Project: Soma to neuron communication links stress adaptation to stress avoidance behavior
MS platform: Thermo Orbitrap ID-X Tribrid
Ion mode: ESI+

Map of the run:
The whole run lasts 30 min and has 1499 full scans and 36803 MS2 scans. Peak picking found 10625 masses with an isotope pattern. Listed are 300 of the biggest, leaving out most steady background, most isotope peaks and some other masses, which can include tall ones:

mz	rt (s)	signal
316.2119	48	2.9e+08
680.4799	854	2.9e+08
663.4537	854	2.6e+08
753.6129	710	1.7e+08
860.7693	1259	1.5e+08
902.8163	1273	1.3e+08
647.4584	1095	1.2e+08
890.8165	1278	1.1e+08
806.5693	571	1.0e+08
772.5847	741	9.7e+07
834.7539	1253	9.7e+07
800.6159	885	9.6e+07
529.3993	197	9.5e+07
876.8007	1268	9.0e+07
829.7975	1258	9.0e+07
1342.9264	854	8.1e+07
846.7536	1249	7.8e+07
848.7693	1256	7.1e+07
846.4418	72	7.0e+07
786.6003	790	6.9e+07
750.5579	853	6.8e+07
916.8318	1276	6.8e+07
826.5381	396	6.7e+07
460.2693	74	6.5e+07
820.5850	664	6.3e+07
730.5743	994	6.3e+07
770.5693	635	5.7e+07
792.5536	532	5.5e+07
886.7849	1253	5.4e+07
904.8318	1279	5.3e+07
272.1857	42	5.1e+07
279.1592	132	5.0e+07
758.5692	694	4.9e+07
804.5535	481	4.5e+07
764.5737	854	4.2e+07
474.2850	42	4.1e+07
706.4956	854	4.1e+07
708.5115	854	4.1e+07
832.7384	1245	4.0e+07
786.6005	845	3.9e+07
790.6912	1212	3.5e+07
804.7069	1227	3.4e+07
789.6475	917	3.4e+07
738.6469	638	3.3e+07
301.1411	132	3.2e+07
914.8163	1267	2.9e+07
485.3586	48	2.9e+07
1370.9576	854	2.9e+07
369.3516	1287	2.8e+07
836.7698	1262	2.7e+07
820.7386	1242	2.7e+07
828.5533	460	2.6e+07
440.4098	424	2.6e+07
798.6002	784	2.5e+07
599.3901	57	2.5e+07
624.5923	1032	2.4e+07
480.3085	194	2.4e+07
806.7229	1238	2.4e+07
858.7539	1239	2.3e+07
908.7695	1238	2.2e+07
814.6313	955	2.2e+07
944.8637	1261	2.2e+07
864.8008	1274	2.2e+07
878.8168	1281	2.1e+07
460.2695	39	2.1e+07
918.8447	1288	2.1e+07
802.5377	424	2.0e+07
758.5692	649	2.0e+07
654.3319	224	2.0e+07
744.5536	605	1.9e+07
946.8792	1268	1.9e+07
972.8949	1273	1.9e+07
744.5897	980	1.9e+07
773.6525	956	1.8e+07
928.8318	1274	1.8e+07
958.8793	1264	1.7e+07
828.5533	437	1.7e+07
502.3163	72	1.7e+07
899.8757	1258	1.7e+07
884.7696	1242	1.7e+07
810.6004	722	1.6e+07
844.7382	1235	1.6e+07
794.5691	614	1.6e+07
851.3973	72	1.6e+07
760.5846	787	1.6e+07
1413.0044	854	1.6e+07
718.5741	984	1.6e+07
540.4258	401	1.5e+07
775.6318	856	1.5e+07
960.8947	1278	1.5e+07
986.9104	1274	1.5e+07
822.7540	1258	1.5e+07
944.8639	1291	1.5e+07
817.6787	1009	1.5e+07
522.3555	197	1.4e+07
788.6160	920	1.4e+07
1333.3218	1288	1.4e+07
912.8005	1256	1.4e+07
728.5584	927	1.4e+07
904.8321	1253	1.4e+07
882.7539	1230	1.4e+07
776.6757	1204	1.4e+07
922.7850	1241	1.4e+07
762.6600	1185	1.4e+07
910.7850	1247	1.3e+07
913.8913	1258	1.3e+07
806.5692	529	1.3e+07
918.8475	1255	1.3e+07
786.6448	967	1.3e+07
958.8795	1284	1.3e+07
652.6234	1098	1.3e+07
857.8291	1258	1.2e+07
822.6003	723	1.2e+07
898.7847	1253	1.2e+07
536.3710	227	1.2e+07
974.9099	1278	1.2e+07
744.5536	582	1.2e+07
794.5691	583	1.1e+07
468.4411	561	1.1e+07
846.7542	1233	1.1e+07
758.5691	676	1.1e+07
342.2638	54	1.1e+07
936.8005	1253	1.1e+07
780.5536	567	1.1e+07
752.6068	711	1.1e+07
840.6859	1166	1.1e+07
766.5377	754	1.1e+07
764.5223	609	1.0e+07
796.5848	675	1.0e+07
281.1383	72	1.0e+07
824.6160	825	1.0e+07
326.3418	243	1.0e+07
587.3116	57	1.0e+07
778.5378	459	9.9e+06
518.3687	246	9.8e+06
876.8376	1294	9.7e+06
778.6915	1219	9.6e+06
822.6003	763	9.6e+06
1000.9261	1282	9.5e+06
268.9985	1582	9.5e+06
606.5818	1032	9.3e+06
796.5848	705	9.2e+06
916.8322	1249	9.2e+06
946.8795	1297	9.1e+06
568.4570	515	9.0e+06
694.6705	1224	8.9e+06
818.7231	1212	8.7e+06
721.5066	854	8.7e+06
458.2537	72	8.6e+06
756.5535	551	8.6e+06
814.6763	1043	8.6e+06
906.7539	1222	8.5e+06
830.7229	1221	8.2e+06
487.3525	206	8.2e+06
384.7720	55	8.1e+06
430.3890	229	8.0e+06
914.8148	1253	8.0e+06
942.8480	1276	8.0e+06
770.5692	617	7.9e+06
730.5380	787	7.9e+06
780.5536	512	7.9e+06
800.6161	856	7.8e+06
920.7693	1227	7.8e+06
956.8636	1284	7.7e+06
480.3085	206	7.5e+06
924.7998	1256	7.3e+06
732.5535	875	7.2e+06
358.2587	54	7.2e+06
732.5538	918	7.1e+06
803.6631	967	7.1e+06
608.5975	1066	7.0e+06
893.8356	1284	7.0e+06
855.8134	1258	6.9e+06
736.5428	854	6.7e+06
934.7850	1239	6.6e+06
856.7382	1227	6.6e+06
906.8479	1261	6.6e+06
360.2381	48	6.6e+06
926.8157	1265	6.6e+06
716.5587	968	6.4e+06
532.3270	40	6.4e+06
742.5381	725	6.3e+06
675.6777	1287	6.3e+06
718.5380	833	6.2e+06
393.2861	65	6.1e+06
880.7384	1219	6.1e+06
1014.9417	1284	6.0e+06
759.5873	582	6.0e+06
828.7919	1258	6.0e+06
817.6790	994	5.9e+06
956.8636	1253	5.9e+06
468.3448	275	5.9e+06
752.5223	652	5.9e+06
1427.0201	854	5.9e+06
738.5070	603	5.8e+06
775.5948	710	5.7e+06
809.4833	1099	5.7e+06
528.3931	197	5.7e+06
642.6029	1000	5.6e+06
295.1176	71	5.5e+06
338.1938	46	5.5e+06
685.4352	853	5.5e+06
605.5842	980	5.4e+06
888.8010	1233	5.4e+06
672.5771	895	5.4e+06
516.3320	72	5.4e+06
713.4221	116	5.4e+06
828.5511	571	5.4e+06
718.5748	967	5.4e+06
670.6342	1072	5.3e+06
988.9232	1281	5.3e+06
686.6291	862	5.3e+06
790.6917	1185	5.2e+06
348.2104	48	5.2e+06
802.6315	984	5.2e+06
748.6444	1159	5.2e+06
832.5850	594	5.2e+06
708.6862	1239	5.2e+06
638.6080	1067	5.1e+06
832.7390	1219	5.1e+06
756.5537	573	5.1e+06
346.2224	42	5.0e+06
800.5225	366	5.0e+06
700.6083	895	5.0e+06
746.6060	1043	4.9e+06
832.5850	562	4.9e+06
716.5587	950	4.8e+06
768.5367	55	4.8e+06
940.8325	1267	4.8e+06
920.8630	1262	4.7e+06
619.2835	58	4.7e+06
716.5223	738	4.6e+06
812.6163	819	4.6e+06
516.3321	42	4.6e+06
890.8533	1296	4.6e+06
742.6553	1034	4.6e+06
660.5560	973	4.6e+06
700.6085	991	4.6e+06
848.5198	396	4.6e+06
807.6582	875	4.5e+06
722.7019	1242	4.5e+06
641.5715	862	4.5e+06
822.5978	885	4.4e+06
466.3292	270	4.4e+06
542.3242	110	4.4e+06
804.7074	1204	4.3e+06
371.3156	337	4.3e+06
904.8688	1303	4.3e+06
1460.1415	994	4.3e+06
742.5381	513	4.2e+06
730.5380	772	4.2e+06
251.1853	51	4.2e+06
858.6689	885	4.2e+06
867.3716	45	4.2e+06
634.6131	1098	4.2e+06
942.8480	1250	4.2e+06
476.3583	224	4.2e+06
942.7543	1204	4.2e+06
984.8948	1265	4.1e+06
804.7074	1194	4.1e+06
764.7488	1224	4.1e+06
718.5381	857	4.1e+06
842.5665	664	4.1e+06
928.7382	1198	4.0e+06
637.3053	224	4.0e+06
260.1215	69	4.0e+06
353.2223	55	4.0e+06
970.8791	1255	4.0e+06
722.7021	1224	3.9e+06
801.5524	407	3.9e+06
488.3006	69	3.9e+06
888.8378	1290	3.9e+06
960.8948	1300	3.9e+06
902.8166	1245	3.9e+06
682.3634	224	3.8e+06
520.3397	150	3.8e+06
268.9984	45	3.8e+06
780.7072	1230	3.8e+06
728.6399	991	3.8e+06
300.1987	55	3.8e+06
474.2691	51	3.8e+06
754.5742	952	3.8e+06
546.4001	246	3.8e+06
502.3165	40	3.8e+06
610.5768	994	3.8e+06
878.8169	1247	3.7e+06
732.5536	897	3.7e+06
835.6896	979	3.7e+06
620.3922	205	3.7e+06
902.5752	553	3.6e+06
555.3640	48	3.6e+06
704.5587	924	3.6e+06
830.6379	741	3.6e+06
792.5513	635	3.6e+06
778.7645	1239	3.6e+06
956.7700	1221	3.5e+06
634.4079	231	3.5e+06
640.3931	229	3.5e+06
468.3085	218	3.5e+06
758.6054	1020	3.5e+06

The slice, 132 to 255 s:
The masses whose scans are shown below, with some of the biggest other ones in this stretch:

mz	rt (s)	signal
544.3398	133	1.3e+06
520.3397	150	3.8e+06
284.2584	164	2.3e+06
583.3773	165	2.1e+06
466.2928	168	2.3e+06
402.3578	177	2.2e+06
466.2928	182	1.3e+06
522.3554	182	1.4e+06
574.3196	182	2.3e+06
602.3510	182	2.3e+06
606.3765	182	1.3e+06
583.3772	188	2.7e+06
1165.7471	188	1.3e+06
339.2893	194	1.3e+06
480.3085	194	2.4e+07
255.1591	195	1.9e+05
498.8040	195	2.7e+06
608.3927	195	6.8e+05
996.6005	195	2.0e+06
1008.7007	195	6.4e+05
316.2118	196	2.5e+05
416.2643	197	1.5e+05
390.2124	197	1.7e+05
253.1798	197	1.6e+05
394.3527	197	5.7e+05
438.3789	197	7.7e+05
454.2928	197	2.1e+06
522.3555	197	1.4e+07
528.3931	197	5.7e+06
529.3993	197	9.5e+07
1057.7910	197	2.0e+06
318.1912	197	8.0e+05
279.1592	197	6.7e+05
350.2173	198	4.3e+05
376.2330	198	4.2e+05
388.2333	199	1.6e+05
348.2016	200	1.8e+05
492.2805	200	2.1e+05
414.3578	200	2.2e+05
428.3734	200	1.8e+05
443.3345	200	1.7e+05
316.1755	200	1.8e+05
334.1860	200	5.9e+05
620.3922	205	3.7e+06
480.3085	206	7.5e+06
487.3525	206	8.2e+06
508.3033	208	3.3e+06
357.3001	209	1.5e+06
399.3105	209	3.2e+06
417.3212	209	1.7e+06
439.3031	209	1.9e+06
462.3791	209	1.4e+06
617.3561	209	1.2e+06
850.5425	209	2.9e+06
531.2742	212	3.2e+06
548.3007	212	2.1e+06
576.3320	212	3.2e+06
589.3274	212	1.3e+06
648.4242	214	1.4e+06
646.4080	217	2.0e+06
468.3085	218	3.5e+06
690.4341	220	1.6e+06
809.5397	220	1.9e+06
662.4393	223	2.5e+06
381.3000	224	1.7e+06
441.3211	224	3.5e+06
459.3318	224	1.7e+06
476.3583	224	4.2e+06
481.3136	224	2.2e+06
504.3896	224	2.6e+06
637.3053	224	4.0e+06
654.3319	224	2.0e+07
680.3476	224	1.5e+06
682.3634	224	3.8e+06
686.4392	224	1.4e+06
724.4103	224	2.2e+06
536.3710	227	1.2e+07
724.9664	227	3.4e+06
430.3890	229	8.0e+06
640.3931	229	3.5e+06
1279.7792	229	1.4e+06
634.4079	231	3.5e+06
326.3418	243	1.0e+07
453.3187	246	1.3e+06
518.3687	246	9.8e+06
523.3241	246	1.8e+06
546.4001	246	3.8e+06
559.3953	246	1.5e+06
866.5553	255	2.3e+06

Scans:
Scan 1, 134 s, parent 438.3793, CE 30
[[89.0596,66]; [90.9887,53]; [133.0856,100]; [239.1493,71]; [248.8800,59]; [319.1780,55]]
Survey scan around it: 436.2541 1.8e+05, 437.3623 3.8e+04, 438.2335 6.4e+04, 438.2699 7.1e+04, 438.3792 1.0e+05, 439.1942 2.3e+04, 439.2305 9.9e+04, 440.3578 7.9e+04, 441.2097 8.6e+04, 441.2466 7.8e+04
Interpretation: Ion formula probably C23H52NO6+. The call may need more than this one scan. The spectrum may be mixed.
Fragment ions: 239.1493 C10H23O6+
Candidates for C23H48O6 [M+NH4]+, with the chance of each: 2-[2-[2-[2-(2-tridecoxyethoxy)ethoxy]ethoxy]ethoxy]ethanol, CCCCCCCCCCCCCOCCOCCOCCOCCOCCO (0.10) | CCCCCCCCCCCC(C)OCCOCCOCCOCCOCCO (in silico) (0.06) | none of these (0.84)

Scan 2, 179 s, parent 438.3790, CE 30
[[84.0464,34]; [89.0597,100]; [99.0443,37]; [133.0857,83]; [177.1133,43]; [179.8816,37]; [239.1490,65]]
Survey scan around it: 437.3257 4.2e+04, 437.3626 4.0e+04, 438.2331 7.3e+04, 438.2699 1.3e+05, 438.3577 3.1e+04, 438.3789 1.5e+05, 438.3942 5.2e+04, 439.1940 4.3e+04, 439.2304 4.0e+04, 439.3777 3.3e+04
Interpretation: Likely formula C23H48O6 ([M+NH4]+, ion C23H52NO6+). A better scan would help confirm this. The spectrum may be mixed.
Fragment ions: 99.0443 C5H7O2+ | 239.1490 C10H23O6+

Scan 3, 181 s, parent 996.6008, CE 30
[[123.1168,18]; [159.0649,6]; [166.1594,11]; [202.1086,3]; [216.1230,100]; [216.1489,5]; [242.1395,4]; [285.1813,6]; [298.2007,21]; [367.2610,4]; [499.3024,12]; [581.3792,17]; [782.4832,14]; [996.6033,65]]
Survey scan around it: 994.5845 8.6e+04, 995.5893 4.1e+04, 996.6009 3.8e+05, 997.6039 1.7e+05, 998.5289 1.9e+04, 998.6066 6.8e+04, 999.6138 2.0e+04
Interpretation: By mass alone: 159.0649 C7H11O4+, 123.1168 C9H15+.

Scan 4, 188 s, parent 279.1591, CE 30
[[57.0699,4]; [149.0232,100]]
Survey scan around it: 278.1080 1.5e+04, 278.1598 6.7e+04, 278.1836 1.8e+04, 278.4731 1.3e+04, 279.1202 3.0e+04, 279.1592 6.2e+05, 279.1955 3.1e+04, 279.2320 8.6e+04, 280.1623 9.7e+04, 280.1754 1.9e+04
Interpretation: Tentatively Dibutyl phthalate, CCCCOC(=O)c1ccccc1C(=O)OCCCC or a related isomer (C16H22O4, [M+H]+).
Fragment ions: 57.0699 C4H9+ | 149.0232 C8H5O3+
Candidates for C16H22O4 [M+H]+, with the chance of each: Dibutyl phthalate, CCCCOC(=O)c1ccccc1C(=O)OCCCC (0.32) | Butyl isobutyl phthalate, CCCCOC(=O)c1ccccc1C(=O)OCC(C)C (0.06) | Octyl hydrogen phthalate, CCCCCCCCOC(=O)c1ccccc1C(=O)O (0.04) | Diisobutyl phthalate, CC(C)COC(=O)c1ccccc1C(=O)OCC(C)C (0.03) | none of these (0.55)

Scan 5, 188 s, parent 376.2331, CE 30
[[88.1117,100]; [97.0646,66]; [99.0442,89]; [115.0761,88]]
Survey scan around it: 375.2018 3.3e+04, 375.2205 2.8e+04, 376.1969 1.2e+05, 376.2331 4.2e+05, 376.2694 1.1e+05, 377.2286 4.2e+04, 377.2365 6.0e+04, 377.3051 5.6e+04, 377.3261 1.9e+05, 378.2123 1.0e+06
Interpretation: Ion formula probably C18H34NO7+. A better scan would help confirm this.
Fragment ions: 88.1117 C5H14N+ | 97.0646 C6H9O+ | 99.0442 C5H7O2+ | 115.0761 C6H11O2+

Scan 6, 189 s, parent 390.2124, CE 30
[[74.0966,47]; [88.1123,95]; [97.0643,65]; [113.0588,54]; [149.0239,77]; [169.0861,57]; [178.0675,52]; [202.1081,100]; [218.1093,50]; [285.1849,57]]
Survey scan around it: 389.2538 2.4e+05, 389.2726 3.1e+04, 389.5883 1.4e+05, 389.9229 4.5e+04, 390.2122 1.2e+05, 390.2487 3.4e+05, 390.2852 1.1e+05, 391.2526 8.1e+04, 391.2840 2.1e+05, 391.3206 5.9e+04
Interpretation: Ion formula probably C18H32NO8+. The call may need more than this one scan. The spectrum may be mixed.
Fragment ions: 97.0643 C6H9O+ | 113.0588 C6H9O2+ | 149.0239 C8H5O3+ | 169.0861 C9H13O3+

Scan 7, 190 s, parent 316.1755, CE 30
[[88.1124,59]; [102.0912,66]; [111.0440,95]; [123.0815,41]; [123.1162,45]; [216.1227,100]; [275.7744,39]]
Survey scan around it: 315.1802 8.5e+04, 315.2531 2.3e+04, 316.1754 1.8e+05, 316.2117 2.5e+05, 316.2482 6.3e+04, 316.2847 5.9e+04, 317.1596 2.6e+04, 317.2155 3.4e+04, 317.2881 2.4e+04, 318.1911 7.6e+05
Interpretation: Ion formula probably C15H26NO6+. The spectrum may be mixed.
Fragment ions: 88.1124 C5H14N+ | 102.0912 C5H12NO+ | 111.0440 C6H7O2+ | 123.1162 C9H15+ | 216.1227 C10H18NO4+

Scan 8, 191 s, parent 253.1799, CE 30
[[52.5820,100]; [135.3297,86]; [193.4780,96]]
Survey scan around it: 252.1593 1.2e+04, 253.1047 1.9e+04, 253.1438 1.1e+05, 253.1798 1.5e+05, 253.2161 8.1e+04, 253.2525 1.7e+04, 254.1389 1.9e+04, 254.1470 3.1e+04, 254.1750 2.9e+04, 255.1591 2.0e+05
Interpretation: The ion is C15H25O3+. A better scan would help confirm this. Much of the strong signal is not assigned to this ion. The spectrum may be mixed.

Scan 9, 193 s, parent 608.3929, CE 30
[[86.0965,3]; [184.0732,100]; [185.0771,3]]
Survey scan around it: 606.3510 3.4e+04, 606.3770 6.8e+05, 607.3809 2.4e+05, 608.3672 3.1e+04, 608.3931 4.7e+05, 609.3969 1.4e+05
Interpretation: The ion is C30H59NO9P+. Class: Glycerophospholipids.
Fragment ions: 184.0732 C5H15NO4P+

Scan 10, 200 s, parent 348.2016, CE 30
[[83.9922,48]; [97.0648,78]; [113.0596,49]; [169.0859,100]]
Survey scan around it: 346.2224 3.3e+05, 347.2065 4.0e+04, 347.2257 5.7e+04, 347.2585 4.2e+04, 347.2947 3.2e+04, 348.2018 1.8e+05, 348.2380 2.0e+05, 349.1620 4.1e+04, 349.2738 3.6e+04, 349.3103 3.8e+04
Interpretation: Ion formula probably C16H30NO7+. This ion alone may not settle the call. The spectrum may be mixed.
Fragment ions: 97.0648 C6H9O+ | 113.0596 C6H9O2+ | 169.0859 C9H13O3+

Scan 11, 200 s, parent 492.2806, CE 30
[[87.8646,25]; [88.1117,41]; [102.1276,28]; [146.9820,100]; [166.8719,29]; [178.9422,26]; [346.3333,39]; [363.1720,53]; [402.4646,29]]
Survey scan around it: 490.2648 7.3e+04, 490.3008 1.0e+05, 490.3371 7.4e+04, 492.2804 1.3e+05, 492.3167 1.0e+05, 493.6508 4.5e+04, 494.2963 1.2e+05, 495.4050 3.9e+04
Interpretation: By mass alone: 102.1276 C6H16N+, 88.1117 C5H14N+.

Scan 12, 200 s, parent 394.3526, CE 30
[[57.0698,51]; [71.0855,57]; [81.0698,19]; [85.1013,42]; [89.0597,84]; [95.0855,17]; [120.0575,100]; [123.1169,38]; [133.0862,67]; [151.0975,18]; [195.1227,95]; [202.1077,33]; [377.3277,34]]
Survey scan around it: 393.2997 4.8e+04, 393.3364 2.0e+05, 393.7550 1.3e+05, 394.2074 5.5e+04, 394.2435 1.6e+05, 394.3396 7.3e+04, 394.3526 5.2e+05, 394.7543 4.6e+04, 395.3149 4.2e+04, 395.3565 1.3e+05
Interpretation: Ion formula probably C21H48NO5+. Class: Organooxygen compounds. The spectrum may be mixed.
Fragment ions: 57.0698 C4H9+ | 71.0855 C5H11+ | 81.0698 C6H9+ | 85.1013 C6H13+ | 95.0855 C7H11+ | 123.1169 C9H15+ | 195.1227 C8H19O5+

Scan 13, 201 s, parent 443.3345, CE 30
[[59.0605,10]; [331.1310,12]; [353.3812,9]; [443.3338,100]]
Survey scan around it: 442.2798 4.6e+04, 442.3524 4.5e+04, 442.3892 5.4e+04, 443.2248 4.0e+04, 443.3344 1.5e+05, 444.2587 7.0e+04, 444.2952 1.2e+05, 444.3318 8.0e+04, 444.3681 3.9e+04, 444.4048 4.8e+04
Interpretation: This mass peaks at the same time as that of scan 2, and together they fit one molecule, C23H48O6, as [M+NH4]+ there and [M+Na]+ here. The ion is then C23H48NaO6+.

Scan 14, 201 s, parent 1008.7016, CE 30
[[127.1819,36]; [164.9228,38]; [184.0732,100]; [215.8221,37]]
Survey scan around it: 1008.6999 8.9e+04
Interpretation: Ion formula probably C48H104N3O14P2+. This ion alone may not settle the call. Much of the strong signal is not assigned to this ion.

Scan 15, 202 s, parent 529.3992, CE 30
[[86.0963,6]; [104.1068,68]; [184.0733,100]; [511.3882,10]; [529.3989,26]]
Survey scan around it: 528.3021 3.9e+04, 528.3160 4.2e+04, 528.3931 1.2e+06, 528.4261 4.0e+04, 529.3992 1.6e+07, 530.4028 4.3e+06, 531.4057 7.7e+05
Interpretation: Mass differences fit H2O to 511.3882. Candidate ion formulas, none certain: C32H53N2O4+ 0.85. The first would be C32H52N2O4 as [M+H]+. Assuming C32H53N2O4+: peaks explained: 511.3882 C32H51N2O3+, 104.1068 C5H14NO+, 86.0963 C5H12N+.

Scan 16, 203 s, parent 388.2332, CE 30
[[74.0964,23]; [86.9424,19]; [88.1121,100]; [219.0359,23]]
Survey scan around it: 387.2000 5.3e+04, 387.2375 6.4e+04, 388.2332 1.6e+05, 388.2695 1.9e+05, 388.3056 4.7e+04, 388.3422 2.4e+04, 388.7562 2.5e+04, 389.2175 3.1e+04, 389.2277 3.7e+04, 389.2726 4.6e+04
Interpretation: Ion formula probably C19H34NO7+. A better scan would help confirm this. The spectrum may be mixed.
Fragment ions: 74.0964 C4H12N+ | 88.1121 C5H14N+

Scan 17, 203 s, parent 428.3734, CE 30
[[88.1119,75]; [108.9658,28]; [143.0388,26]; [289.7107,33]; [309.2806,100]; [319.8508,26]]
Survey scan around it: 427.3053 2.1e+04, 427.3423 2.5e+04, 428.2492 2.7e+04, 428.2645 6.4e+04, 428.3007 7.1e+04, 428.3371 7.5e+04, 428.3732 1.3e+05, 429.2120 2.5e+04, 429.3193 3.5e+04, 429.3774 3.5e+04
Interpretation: The ion is C25H50NO4+. A better scan would help confirm this. The spectrum may be mixed.

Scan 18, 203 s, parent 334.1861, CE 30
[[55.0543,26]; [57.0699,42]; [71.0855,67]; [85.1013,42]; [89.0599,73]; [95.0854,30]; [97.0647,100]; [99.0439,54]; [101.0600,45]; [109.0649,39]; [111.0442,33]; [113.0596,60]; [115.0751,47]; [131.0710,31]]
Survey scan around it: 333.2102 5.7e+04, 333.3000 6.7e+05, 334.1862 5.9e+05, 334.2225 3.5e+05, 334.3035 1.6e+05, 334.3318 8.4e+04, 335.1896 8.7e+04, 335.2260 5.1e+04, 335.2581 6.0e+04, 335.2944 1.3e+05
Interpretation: Likely formula C15H24O7 ([M+NH4]+, ion C15H28NO7+). The spectrum may be mixed.
Fragment ions: 55.0543 C4H7+ | 57.0699 C4H9+ | 71.0855 C5H11+ | 85.1013 C6H13+ | 89.0599 C4H9O2+ | 95.0854 C7H11+ | 97.0647 C6H9O+ | 99.0439 C5H7O2+ | 101.0600 C5H9O2+ | 109.0649 C7H9O+ | 111.0442 C6H7O2+ | 113.0596 C6H9O2+ | 115.0751 C6H11O2+ | 131.0710 C6H11O3+
Candidates for C15H24O7 [M+NH4]+, with the chance of each: COC1CC2(OC)C3CC4(OC)OC2(C(C)O1)C(C)(O3)C4O (0.07) | CCC(=O)OC1C(C2COC(C)(C)O2)OC2OC(C)(C)OC21 (0.03) | none of these (0.90)

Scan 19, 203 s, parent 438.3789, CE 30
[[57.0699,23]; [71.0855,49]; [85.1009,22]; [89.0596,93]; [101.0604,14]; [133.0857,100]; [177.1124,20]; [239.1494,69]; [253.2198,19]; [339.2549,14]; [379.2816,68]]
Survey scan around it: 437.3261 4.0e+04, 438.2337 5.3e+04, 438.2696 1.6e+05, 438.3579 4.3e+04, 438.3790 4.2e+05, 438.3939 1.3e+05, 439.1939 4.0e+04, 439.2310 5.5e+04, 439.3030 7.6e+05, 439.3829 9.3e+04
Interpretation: Tentatively 2-[2-[2-[2-(2-tridecoxyethoxy)ethoxy]ethoxy]ethoxy]ethanol, CCCCCCCCCCCCCOCCOCCOCCOCCOCCO or a related isomer (C23H48O6, [M+NH4]+).
Fragment ions: 57.0699 C4H9+ | 71.0855 C5H11+ | 85.1009 C6H13+ | 101.0604 C5H9O2+ | 239.1494 C10H23O6+

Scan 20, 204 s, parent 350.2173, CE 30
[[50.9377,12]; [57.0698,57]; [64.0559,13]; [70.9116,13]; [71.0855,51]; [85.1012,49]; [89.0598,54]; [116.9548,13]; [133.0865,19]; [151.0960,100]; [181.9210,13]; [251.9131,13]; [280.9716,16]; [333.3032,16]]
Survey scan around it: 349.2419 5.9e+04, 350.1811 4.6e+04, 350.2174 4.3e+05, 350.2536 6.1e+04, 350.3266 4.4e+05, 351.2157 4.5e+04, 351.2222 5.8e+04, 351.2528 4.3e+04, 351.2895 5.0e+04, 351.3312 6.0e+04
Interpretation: Ion formula probably C16H32NO7+. The spectrum may be mixed.
Fragment ions: 57.0698 C4H9+ | 71.0855 C5H11+ | 85.1012 C6H13+ | 89.0598 C4H9O2+ | 133.0865 C6H13O3+ | 151.0960 C6H15O4+

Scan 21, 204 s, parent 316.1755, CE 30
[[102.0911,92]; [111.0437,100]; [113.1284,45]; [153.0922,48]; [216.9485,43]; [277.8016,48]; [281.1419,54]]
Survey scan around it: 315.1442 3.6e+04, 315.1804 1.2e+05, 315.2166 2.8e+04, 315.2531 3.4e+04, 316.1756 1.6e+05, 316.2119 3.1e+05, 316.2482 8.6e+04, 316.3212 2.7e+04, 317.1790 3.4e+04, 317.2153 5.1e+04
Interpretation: The ion is C15H26NO6+. A better scan would help confirm this. The spectrum may be mixed.

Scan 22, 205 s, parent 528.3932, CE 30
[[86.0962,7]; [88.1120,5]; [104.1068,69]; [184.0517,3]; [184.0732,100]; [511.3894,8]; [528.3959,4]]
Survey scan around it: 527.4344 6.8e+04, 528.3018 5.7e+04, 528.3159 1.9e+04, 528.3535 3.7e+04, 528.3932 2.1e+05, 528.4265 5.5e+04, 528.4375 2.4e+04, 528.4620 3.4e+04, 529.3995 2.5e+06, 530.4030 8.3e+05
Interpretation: By mass alone: 104.1068 C5H14NO+, 88.1120 C5H14N+, 86.0962 C5H12N+. Possible markers: 104.1068 (choline). The spectrum may be mixed.

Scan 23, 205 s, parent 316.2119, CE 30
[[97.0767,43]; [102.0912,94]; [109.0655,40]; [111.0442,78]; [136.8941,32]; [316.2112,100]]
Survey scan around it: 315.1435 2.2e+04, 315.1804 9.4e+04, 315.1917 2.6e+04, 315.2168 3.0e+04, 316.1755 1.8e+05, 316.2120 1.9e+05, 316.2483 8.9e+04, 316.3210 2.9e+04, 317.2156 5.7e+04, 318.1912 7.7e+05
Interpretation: The ion is C16H30NO5+. A better scan would help confirm this. The spectrum may be mixed.
Fragment ions: 102.0912 C5H12NO+ | 109.0655 C7H9O+ | 111.0442 C6H7O2+ | 316.2112 C16H30NO5+ (precursor)

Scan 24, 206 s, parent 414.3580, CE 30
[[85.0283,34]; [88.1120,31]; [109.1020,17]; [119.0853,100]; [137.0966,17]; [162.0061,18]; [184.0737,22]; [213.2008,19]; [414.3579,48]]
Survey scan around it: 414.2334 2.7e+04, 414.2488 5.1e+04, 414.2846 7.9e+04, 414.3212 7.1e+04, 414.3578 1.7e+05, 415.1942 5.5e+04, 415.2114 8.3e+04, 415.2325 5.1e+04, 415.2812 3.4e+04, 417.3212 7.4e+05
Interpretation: Ion formula probably C24H48NO4+. The spectrum may be mixed.
Fragment ions: 85.0283 C4H5O2+ | 88.1120 C5H14N+ | 119.0853 C9H11+ | 137.0966 C9H13O+ | 414.3579 C24H48NO4+ (precursor)

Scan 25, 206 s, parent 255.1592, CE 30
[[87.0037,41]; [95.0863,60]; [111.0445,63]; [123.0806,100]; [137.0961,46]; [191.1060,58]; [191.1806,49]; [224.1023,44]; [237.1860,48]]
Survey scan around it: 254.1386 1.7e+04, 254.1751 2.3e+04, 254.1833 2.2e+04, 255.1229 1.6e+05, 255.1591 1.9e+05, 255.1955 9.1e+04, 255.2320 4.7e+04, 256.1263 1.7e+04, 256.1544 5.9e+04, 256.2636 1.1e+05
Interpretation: Ion formula probably C14H23O4+. The spectrum may be mixed.
Fragment ions: 95.0863 C7H11+ | 111.0445 C6H7O2+ | 123.0806 C8H11O+ | 137.0961 C9H13O+ | 191.1060 C12H15O2+

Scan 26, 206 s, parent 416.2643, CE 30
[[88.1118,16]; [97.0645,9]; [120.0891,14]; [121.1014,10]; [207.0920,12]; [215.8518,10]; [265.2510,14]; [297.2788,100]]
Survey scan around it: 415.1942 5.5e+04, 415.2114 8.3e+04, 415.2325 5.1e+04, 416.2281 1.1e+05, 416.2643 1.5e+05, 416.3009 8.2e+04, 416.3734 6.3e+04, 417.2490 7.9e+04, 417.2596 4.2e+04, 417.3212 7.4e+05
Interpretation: Candidate ion formulas, none certain: C21H38NO7+ 0.75. Assuming C21H38NO7+: peaks explained: 297.2788 C19H37O2+, 121.1014 C9H13+, 97.0645 C6H9O+. The spectrum may be mixed.

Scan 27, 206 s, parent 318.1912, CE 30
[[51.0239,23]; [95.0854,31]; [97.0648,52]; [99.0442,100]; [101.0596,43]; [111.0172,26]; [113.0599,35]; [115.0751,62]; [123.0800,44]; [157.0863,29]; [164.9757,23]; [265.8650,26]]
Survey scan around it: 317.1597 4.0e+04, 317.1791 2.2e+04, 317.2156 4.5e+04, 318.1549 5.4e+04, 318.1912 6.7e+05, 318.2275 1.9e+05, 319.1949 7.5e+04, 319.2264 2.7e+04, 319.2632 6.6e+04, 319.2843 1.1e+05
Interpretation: Ion formula probably C15H28NO6+.
Fragment ions: 95.0854 C7H11+ | 97.0648 C6H9O+ | 99.0442 C5H7O2+ | 101.0596 C5H9O2+ | 113.0599 C6H9O2+ | 115.0751 C6H11O2+ | 123.0800 C8H11O+ | 157.0863 C8H13O3+

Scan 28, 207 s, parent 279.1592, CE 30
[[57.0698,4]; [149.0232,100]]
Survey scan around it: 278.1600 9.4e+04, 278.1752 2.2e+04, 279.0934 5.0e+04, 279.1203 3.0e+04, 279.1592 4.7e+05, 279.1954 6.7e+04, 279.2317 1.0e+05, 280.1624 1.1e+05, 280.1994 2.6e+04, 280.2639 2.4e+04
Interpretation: Likely formula C16H22O4 ([M+H]+, ion C16H23O4+). Class: Benzene and substituted derivatives.
Fragment ions: 149.0232 C8H5O3+
Candidates for C16H22O4 [M+H]+, with the chance of each: Dibutyl phthalate, CCCCOC(=O)c1ccccc1C(=O)OCCCC (0.32) | Diisobutyl phthalate, CC(C)COC(=O)c1ccccc1C(=O)OCC(C)C (0.07) | Octyl hydrogen phthalate, CCCCCCCCOC(=O)c1ccccc1C(=O)O (0.03) | none of these (0.58)

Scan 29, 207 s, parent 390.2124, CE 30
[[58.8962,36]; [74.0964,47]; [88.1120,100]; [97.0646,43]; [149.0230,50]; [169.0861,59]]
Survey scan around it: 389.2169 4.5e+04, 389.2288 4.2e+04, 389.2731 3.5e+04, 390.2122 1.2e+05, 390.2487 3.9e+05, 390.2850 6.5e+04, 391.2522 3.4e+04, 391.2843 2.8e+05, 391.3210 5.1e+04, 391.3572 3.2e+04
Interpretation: Ion formula probably C18H32NO8+. The spectrum may be mixed.
Fragment ions: 97.0646 C6H9O+ | 149.0230 C8H5O3+ | 169.0861 C9H13O3+

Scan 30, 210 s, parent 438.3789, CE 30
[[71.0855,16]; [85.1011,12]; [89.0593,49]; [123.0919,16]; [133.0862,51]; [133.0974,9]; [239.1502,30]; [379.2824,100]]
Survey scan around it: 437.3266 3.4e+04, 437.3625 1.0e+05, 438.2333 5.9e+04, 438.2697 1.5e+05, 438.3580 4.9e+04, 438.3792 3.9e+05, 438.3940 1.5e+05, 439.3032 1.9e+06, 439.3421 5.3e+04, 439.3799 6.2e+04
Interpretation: Ion formula probably C23H52NO6+. The spectrum may be mixed.

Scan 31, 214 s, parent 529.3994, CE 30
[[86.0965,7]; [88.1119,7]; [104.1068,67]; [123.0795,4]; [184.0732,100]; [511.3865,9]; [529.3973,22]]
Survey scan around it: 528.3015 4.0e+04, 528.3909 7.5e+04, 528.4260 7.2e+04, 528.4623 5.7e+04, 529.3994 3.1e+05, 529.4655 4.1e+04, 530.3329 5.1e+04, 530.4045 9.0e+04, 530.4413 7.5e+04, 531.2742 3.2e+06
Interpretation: Formula only (level 4): ion C32H53N2O4+; adduct uncertain.
Fragment ions: 86.0965 C5H12N+ | 88.1119 C5H14N+ | 104.1068 C5H14NO+ | 529.3973 C32H53N2O4+ (precursor)

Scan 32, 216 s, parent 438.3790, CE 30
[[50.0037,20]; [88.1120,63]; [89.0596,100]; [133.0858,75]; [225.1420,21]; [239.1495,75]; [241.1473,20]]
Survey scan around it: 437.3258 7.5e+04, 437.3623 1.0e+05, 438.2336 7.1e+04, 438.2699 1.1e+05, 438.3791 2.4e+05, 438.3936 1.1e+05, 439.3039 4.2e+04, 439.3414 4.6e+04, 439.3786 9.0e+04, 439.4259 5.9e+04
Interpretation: The ion is C23H52NO6+.
Fragment ions: 239.1495 C10H23O6+

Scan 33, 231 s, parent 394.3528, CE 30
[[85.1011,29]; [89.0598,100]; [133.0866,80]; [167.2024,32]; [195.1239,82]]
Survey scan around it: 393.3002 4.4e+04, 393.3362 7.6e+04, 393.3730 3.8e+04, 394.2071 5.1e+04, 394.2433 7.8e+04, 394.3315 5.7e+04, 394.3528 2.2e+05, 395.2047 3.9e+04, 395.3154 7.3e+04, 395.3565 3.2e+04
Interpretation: Likely formula C21H44O5 ([M+NH4]+, ion C21H48NO5+). The spectrum may be mixed.
Fragment ions: 85.1011 C6H13+
Candidates for C21H44O5 [M+NH4]+, with the chance of each: 2-[2-[2-(2-tridecoxyethoxy)ethoxy]ethoxy]ethanol, CCCCCCCCCCCCCOCCOCCOCCOCCO (0.28) | none of these (0.72)

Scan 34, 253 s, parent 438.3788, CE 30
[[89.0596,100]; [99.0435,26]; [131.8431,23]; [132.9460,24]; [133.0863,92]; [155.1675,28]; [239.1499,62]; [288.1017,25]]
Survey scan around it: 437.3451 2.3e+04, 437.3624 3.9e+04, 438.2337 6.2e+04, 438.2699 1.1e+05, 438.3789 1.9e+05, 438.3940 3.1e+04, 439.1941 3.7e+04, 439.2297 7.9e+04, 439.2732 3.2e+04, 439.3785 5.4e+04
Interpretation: Ion formula probably C23H52NO6+. A better scan would help confirm this. The spectrum may be mixed.
Fragment ions: 99.0435 C5H7O2+

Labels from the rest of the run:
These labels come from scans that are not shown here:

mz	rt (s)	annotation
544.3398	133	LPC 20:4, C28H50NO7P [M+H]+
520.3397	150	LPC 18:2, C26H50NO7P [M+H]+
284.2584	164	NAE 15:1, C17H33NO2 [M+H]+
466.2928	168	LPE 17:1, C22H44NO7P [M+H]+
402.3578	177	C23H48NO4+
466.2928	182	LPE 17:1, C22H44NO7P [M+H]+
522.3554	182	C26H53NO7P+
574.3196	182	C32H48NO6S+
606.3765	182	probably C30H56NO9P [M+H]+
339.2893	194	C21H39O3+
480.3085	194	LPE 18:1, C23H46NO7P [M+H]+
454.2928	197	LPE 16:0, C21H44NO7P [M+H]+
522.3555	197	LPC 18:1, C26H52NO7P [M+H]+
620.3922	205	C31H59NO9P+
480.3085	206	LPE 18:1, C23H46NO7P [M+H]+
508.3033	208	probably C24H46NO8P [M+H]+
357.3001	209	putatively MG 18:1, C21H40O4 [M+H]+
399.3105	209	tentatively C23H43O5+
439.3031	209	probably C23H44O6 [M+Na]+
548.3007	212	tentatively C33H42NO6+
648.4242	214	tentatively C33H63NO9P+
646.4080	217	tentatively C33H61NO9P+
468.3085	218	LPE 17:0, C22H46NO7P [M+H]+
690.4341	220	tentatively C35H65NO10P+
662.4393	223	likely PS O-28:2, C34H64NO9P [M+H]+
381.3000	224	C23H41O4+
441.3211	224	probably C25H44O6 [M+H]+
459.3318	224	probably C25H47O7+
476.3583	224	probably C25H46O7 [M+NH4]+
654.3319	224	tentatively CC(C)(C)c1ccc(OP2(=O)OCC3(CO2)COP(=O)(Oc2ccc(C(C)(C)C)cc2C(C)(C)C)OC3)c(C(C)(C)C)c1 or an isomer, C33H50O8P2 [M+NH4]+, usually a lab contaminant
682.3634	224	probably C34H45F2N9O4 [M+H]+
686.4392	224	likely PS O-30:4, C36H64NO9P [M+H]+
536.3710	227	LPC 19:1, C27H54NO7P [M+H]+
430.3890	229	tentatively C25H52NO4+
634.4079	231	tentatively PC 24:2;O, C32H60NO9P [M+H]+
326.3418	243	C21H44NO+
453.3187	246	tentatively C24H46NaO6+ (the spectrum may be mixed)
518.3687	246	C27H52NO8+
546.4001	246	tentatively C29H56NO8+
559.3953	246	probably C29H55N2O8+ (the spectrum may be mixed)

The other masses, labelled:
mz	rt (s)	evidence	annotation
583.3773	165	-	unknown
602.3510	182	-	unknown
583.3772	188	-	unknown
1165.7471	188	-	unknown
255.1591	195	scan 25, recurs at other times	tentatively C14H23O4+ (the spectrum may be mixed) (perhaps background, or a peak's tail)
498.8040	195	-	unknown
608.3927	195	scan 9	C30H59NO9P+
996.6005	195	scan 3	unknown
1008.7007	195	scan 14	tentatively C48H104N3O14P2+ (the spectrum may be mixed)
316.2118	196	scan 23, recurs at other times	probably C16H30NO5+ (the spectrum may be mixed) (perhaps background, or a peak's tail)
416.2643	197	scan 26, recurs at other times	unknown (perhaps background, or a peak's tail)
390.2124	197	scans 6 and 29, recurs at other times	tentatively C18H32NO8+ (the spectrum may be mixed) (perhaps background, or a peak's tail)
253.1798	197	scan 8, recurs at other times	probably C15H25O3+ (the spectrum may be mixed) (perhaps background, or a peak's tail)
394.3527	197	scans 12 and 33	probably C21H44O5 [M+NH4]+ (the spectrum may be mixed)
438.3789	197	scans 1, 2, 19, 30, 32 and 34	tentatively 2-[2-[2-[2-(2-tridecoxyethoxy)ethoxy]ethoxy]ethoxy]ethanol or an isomer, C23H48O6 [M+NH4]+, usually a lab contaminant
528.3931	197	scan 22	unknown
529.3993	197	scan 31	C32H53N2O4+
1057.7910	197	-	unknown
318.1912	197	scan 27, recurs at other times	tentatively C15H28NO6+ (perhaps background, or a peak's tail)
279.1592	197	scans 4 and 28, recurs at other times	tentatively Dibutyl phthalate or an isomer, C16H22O4 [M+H]+, usually a lab contaminant (perhaps background, or a peak's tail)
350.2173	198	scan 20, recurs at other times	tentatively C16H32NO7+ (the spectrum may be mixed) (perhaps background, or a peak's tail)
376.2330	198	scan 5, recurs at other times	tentatively C18H34NO7+ (perhaps background, or a peak's tail)
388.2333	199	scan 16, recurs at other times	tentatively C19H34NO7+ (the spectrum may be mixed) (perhaps background, or a peak's tail)
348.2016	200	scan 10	tentatively C16H30NO7+ (the spectrum may be mixed)
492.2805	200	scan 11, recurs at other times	unknown (perhaps background, or a peak's tail)
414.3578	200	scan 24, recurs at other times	tentatively C24H48NO4+ (the spectrum may be mixed) (perhaps background, or a peak's tail)
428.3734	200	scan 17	probably C25H50NO4+ (the spectrum may be mixed)
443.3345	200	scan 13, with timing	probably [M+Na]+ of the molecule that gives 438.3789 (C23H48O6), usually a lab contaminant
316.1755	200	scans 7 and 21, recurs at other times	tentatively C15H26NO6+ (the spectrum may be mixed) (perhaps background, or a peak's tail)
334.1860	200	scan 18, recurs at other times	probably C15H24O7 [M+NH4]+ (the spectrum may be mixed) (perhaps background, or a peak's tail)
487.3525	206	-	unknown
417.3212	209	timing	probably [M+H]+ of the molecule that gives 439.3031 (C23H44O6)
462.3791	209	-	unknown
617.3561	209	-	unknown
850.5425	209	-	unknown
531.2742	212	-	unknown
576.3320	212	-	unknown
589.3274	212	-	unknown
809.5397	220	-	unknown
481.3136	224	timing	probably [M+Na]+ of the molecule that gives 476.3583 (C25H46O7)
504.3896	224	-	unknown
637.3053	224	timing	probably [M+H]+ of the molecule that gives 654.3319 (C33H50O8P2), usually a lab contaminant
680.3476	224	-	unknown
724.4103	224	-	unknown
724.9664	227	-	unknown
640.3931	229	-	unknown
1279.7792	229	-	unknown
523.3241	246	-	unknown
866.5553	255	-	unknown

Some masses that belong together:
- At 197 s, 2 masses probably come from one molecule, tentatively 2-[2-[2-[2-(2-tridecoxyethoxy)ethoxy]ethoxy]ethoxy]ethanol or an isomer (C23H48O6), usually a lab contaminant: 438.3789 [M+NH4]+ and 443.3345 [M+Na]+.
- At 209 s, 2 masses probably come from one molecule, C23H44O6: 439.3031 [M+Na]+ and 417.3212 [M+H]+.
- At 224 s, 2 masses probably come from one molecule, tentatively CC(C)(C)c1ccc(OP2(=O)OCC3(CO2)COP(=O)(Oc2ccc(C(C)(C)C)cc2C(C)(C)C)OC3)c(C(C)(C)C)c1 or an isomer (C33H50O8P2), usually a lab contaminant: 654.3319 [M+NH4]+ and 637.3053 [M+H]+.
- At 224 s, 2 masses probably come from one molecule, C25H46O7: 476.3583 [M+NH4]+ and 481.3136 [M+Na]+.